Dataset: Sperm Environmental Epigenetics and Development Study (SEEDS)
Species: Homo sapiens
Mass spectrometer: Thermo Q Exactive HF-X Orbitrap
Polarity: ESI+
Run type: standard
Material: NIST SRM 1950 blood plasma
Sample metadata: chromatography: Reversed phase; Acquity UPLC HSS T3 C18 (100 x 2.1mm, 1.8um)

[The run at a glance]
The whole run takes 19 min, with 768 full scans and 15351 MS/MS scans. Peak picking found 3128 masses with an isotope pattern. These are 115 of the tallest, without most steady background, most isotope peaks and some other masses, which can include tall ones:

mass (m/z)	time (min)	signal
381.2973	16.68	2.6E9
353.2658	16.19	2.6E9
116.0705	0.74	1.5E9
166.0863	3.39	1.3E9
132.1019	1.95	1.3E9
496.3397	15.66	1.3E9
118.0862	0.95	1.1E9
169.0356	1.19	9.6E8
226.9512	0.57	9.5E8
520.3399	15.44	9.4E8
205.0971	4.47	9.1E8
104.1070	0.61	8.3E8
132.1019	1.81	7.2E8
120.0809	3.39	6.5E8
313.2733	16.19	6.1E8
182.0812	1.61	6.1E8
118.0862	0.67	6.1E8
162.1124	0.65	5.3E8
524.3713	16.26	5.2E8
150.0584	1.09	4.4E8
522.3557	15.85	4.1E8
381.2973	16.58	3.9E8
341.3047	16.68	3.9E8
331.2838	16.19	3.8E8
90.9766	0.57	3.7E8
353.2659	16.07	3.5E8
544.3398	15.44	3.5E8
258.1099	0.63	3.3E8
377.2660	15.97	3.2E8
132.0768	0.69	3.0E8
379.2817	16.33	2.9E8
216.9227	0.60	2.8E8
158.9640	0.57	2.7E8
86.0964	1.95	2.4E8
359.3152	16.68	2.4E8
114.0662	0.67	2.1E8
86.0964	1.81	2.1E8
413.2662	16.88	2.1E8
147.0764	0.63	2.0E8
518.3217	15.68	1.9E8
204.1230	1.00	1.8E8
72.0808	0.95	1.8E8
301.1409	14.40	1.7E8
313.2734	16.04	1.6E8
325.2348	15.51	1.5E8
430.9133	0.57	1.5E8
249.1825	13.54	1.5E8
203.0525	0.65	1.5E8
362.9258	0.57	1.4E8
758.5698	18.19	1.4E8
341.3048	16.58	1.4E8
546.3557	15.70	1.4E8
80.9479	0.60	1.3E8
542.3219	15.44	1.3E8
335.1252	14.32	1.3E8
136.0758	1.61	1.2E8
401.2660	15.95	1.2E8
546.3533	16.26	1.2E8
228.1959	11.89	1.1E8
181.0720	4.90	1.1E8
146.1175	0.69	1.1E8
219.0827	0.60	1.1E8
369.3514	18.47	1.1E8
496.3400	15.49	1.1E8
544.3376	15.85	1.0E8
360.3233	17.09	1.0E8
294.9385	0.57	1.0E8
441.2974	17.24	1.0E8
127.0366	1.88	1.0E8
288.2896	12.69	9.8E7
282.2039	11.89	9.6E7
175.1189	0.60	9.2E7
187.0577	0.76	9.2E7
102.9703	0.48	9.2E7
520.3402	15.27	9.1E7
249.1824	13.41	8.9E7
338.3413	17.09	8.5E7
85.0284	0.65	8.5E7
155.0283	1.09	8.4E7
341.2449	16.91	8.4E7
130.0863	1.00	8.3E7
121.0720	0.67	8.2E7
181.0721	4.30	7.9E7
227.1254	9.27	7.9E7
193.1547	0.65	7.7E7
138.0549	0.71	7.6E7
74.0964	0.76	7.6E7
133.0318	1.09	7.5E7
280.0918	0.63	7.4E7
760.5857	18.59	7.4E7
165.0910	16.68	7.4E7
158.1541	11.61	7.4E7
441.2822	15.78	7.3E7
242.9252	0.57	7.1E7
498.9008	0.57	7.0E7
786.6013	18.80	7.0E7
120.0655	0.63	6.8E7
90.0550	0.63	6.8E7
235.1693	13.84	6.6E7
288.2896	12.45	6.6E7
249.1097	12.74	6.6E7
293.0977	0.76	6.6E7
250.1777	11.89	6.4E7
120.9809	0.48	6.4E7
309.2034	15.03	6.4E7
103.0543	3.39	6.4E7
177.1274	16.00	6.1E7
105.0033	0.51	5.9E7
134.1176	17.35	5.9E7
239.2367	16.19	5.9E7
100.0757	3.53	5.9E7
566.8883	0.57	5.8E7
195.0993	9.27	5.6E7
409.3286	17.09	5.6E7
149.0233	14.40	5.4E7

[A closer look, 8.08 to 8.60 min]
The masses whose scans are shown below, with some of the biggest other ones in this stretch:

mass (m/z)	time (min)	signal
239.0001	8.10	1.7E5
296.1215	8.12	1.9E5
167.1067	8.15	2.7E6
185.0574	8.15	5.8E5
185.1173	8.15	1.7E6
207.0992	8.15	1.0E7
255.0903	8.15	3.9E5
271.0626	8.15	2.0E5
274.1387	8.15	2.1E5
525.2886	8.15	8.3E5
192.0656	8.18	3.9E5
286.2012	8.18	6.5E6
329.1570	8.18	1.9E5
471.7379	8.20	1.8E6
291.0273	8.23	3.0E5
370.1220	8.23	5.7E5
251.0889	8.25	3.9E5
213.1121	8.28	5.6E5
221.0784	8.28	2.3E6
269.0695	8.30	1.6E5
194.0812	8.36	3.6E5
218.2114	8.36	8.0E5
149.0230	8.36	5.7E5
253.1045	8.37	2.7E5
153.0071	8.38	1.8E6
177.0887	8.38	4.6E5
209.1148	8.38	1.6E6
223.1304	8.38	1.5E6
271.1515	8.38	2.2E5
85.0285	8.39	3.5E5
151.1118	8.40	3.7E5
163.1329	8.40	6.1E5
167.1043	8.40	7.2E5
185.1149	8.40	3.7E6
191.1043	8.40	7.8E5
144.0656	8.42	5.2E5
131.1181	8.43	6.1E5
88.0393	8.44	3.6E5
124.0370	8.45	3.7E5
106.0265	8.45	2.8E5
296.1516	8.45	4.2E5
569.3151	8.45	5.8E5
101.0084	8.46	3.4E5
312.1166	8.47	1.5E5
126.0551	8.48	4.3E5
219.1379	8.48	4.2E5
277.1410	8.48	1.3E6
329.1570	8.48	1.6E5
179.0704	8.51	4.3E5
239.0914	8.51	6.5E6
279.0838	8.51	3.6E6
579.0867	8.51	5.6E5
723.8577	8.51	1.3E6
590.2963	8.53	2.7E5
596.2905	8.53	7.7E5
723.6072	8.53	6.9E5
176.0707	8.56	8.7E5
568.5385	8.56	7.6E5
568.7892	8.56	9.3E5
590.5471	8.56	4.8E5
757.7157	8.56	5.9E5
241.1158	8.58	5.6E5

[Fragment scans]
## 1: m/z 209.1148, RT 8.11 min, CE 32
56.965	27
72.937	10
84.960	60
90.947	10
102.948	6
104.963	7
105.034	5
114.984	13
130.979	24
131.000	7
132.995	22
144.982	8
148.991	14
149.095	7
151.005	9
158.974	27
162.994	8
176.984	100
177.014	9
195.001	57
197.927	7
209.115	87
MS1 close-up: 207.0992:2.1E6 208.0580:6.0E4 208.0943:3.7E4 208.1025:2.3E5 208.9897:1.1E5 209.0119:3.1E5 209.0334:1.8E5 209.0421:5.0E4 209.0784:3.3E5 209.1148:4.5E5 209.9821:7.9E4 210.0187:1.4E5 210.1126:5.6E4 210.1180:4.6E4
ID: Ion formula probably C10H18NaO3+. The call may need more than this one scan. Much of the strong signal is not assigned to this ion. The spectrum may be mixed.

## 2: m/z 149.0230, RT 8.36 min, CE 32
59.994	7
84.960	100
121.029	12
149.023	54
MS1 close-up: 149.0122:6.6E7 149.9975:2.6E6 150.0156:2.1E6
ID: Composition C8H5O3+; not identified further. Possibly formed in the source. Much of the strong signal is not assigned to this ion. The spectrum may be mixed.

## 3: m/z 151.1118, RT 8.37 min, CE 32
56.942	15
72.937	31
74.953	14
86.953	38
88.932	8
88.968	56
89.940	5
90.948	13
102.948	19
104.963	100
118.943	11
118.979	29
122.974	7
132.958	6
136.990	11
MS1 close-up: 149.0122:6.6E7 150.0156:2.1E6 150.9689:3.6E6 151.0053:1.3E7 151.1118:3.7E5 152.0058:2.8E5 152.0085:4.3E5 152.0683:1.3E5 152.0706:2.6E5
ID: Ion formula probably C10H15O+. Another ion of the same compound would help confirm this. Much of the strong signal is not assigned to this ion. The spectrum may be mixed.

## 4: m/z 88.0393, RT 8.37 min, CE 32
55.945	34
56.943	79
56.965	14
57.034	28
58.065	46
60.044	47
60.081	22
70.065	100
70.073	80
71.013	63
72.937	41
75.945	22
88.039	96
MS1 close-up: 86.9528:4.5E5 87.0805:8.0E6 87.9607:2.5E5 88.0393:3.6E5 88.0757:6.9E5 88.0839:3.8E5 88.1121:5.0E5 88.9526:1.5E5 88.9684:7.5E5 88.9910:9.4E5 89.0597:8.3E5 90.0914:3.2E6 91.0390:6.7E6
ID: C3H6NO2+; most likely C3H5NO2 as [M+H]+. No structure assigned. The spectrum may be mixed.

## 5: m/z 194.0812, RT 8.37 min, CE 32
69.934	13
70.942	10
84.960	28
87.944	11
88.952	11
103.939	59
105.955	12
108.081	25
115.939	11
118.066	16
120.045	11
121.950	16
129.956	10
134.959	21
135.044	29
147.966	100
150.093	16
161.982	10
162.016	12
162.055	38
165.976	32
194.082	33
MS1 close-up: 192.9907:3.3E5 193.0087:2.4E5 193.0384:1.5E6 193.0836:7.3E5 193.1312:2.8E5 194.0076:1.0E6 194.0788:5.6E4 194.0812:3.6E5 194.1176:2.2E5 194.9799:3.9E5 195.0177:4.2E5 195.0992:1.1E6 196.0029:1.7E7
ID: Ion formula probably C10H12NO3+. Another ion of the same compound would help confirm this. Much of the strong signal is not assigned to this ion. The spectrum may be mixed.

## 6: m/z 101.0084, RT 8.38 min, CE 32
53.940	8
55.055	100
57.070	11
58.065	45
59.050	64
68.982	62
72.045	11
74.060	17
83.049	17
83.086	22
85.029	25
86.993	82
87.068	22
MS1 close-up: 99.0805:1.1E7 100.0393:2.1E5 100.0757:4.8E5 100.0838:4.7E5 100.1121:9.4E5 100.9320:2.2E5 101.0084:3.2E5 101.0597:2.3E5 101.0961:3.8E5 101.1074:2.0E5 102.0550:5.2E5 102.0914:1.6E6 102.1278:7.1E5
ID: Precursor loses CH4O to 68.982. The spectrum may be mixed.

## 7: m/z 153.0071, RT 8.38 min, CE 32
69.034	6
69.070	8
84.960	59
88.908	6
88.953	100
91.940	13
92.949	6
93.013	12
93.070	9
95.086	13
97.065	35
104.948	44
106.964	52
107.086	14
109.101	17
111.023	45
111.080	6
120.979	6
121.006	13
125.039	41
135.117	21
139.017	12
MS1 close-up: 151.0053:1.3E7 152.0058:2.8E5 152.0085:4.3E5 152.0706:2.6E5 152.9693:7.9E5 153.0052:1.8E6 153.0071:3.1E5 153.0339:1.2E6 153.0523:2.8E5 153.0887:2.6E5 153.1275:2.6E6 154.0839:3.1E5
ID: Unassigned. The spectrum may be mixed.

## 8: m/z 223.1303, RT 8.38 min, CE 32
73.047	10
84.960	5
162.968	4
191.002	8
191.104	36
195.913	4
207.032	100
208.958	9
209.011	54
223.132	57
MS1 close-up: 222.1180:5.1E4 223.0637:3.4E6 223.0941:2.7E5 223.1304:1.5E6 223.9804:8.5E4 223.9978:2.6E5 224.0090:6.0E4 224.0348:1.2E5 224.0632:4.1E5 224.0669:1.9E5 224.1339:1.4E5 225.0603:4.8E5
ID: Likely siloxane background ion. The spectrum may be mixed.

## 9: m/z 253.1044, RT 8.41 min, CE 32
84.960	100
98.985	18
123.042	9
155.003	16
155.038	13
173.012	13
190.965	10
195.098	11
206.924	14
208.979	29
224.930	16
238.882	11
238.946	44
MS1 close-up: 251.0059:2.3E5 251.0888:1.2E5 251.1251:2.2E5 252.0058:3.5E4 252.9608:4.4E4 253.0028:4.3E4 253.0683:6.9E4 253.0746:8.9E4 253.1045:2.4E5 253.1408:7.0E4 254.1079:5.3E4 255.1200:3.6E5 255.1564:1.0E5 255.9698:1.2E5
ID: Likely inorganic or metal-containing ion. The spectrum may be mixed.

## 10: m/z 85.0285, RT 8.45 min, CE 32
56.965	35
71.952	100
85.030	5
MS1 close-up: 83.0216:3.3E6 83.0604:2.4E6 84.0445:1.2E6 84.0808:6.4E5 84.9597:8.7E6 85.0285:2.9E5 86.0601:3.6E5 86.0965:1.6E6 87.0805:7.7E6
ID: Composition C4H5O2+; not identified further. Another ion of the same compound would help confirm this. The spectrum may be mixed.

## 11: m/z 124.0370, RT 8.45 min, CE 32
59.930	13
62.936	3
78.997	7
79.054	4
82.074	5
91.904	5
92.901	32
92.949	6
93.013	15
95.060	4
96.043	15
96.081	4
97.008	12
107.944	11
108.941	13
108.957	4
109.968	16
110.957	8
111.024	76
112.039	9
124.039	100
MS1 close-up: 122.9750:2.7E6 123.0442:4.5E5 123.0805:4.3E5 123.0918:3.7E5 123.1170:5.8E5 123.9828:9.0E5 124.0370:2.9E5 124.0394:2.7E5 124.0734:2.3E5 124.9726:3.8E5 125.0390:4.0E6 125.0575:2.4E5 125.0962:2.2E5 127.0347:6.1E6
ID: Unknown. The spectrum may be mixed.

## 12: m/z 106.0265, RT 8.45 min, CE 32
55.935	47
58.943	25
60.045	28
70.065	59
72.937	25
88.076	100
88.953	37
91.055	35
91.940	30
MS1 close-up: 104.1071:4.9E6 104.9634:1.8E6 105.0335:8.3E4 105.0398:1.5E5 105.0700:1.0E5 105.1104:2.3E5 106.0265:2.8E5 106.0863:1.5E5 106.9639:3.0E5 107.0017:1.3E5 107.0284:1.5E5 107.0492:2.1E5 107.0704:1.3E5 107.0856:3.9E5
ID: Unassigned. The spectrum may be mixed.

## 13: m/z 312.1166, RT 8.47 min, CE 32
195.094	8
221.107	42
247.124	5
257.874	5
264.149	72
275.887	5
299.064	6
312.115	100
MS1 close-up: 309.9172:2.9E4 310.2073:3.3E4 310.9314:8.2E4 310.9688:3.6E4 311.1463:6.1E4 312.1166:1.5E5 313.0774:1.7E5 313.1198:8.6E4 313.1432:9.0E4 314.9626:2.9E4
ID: Unknown.

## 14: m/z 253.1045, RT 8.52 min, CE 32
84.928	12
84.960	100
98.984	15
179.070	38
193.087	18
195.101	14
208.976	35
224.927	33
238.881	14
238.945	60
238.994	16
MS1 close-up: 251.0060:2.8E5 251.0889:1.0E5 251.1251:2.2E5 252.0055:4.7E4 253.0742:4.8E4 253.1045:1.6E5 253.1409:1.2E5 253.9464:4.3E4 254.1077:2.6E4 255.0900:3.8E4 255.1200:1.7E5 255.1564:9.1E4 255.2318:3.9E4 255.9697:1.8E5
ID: Likely inorganic or metal-containing ion. The spectrum may be mixed.

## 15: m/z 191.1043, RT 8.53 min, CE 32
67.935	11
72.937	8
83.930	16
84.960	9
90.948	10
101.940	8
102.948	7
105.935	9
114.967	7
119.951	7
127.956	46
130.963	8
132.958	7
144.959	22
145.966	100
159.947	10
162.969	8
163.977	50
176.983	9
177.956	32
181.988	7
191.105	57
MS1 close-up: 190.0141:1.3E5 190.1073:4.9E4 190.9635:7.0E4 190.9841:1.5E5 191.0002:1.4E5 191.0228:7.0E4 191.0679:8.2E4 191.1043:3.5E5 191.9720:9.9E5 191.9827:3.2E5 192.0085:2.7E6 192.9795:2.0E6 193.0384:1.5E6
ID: Likely inorganic or metal-containing ion. The spectrum may be mixed.

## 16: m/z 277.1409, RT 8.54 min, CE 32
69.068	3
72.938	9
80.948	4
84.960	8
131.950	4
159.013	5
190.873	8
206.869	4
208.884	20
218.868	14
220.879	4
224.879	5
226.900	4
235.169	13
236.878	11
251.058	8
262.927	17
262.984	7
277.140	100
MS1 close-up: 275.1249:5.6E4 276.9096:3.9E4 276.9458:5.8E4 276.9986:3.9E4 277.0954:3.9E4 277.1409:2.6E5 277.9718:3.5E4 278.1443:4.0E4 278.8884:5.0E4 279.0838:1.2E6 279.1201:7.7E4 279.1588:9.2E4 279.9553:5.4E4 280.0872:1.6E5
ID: Likely inorganic or metal-containing ion.

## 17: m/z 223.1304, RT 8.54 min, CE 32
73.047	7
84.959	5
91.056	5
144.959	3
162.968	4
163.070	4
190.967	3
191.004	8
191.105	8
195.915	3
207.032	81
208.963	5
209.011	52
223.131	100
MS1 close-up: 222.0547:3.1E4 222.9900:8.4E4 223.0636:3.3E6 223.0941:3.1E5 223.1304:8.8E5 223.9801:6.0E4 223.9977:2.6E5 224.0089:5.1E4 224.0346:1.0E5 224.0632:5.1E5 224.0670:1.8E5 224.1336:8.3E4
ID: Likely siloxane background ion. The spectrum may be mixed.

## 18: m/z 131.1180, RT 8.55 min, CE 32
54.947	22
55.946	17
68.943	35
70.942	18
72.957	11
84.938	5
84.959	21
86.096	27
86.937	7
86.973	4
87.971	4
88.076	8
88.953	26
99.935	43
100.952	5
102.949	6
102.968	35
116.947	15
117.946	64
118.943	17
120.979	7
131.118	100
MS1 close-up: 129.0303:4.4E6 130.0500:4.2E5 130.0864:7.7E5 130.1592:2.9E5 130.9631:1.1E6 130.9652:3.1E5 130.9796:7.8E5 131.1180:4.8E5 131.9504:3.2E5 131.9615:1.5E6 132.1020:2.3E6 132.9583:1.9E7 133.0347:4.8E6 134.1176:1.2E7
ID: Likely inorganic or metal-containing ion. The spectrum may be mixed.

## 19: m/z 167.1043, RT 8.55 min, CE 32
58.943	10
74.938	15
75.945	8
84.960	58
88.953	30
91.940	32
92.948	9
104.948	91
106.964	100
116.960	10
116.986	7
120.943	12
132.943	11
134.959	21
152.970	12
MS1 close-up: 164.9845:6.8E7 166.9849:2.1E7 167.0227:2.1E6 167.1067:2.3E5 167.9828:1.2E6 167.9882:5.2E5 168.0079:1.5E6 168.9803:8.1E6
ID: Likely inorganic or metal-containing ion. The spectrum may be mixed.

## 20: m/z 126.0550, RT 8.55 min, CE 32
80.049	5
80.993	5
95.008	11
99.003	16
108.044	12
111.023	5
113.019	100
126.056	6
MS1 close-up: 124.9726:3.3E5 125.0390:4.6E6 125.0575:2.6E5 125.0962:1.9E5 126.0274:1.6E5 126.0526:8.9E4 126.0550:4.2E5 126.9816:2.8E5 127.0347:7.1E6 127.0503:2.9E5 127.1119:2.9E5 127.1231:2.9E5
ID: Ion formula probably C6H8NO2+. Much of the strong signal is not assigned to this ion. The spectrum may be mixed.

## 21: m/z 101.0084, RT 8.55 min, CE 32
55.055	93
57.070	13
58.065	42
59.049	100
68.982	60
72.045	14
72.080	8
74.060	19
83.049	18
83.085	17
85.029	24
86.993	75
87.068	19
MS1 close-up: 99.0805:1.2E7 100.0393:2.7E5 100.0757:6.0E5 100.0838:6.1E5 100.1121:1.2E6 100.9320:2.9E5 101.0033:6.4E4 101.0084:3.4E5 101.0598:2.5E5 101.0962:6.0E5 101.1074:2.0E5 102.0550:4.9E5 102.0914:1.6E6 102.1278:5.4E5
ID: Precursor loses CH4O to 68.982. The spectrum may be mixed.

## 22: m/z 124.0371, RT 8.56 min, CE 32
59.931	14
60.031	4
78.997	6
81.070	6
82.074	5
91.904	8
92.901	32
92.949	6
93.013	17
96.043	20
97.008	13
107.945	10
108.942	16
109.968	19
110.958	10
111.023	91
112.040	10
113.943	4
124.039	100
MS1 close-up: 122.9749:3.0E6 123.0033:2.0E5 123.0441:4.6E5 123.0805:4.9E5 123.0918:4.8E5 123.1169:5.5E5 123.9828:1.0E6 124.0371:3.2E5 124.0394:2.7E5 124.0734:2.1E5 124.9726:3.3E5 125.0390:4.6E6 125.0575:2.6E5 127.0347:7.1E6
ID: Unassigned. The spectrum may be mixed.

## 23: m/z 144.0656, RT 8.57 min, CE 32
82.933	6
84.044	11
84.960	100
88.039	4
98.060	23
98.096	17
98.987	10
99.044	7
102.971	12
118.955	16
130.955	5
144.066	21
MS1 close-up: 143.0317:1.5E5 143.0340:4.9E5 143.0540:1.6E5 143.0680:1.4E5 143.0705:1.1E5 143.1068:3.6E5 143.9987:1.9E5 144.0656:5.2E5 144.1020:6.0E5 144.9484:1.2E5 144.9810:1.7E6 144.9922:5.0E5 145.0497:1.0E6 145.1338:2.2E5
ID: Ion formula probably C6H10NO3+. The call may need more than this one scan. Much of the strong signal is not assigned to this ion. The spectrum may be mixed.

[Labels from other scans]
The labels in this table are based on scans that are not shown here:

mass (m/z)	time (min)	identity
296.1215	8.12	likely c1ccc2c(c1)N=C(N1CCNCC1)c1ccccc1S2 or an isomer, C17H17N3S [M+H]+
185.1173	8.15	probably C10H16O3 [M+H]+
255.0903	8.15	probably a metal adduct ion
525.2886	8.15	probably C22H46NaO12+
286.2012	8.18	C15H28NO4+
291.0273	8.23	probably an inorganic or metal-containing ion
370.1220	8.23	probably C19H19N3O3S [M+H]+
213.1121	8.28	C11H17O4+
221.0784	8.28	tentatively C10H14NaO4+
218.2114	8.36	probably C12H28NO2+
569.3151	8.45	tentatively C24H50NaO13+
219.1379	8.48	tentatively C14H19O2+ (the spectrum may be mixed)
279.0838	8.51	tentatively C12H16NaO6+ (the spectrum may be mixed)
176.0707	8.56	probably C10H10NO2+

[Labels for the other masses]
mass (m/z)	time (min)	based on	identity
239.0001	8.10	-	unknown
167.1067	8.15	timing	probably [M+H-H2O]+ of the molecule that gives 185.1173 (C10H16O3)
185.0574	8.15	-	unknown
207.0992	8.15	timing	probably [M+Na]+ of the molecule that gives 185.1173 (C10H16O3)
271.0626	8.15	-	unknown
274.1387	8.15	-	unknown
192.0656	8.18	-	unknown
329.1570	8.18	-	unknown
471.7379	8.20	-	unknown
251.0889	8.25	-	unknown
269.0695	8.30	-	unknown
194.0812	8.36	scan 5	tentatively C10H12NO3+ (the spectrum may be mixed)
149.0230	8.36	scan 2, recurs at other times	probably C8H5O3+ (the spectrum may be mixed) (perhaps background, or a peak's tail)
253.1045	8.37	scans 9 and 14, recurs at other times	probably an inorganic or metal-containing ion (perhaps background, or a peak's tail)
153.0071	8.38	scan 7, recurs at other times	unknown (perhaps background, or a peak's tail)
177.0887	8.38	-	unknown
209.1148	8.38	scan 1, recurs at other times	tentatively C10H18NaO3+ (the spectrum may be mixed) (perhaps background, or a peak's tail)
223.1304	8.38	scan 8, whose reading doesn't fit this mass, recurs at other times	unknown (perhaps background, or a peak's tail)
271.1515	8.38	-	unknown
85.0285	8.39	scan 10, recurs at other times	probably C4H5O2+ (the spectrum may be mixed) (perhaps background, or a peak's tail)
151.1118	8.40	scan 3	tentatively C10H15O+ (the spectrum may be mixed)
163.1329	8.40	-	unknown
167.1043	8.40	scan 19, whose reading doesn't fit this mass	unknown
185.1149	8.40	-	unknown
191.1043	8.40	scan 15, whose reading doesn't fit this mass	unknown
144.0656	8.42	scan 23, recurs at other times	tentatively C6H10NO3+ (the spectrum may be mixed) (perhaps background, or a peak's tail)
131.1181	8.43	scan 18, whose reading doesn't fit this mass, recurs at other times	unknown (perhaps background, or a peak's tail)
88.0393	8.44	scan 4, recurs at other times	probably C3H5NO2 [M+H]+ (the spectrum may be mixed) (perhaps background, or a peak's tail)
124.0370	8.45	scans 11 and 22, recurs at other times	unknown (perhaps background, or a peak's tail)
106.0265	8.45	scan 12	unknown
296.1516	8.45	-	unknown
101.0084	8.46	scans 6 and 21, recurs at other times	unknown (perhaps background, or a peak's tail)
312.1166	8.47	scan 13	unknown
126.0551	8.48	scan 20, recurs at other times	tentatively C6H8NO2+ (the spectrum may be mixed) (perhaps background, or a peak's tail)
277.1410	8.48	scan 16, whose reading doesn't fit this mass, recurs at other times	unknown (perhaps background, or a peak's tail)
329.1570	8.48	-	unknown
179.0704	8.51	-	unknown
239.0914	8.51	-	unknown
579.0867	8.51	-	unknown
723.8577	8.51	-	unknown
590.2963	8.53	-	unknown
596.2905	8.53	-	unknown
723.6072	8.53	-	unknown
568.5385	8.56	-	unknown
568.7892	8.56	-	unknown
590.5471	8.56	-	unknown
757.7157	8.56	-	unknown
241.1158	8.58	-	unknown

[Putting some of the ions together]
- At 8.15 min, 3 masses probably come from one molecule, C10H16O3: 185.1173 [M+H]+, 207.0992 [M+Na]+ and 167.1067 [M+H-H2O]+.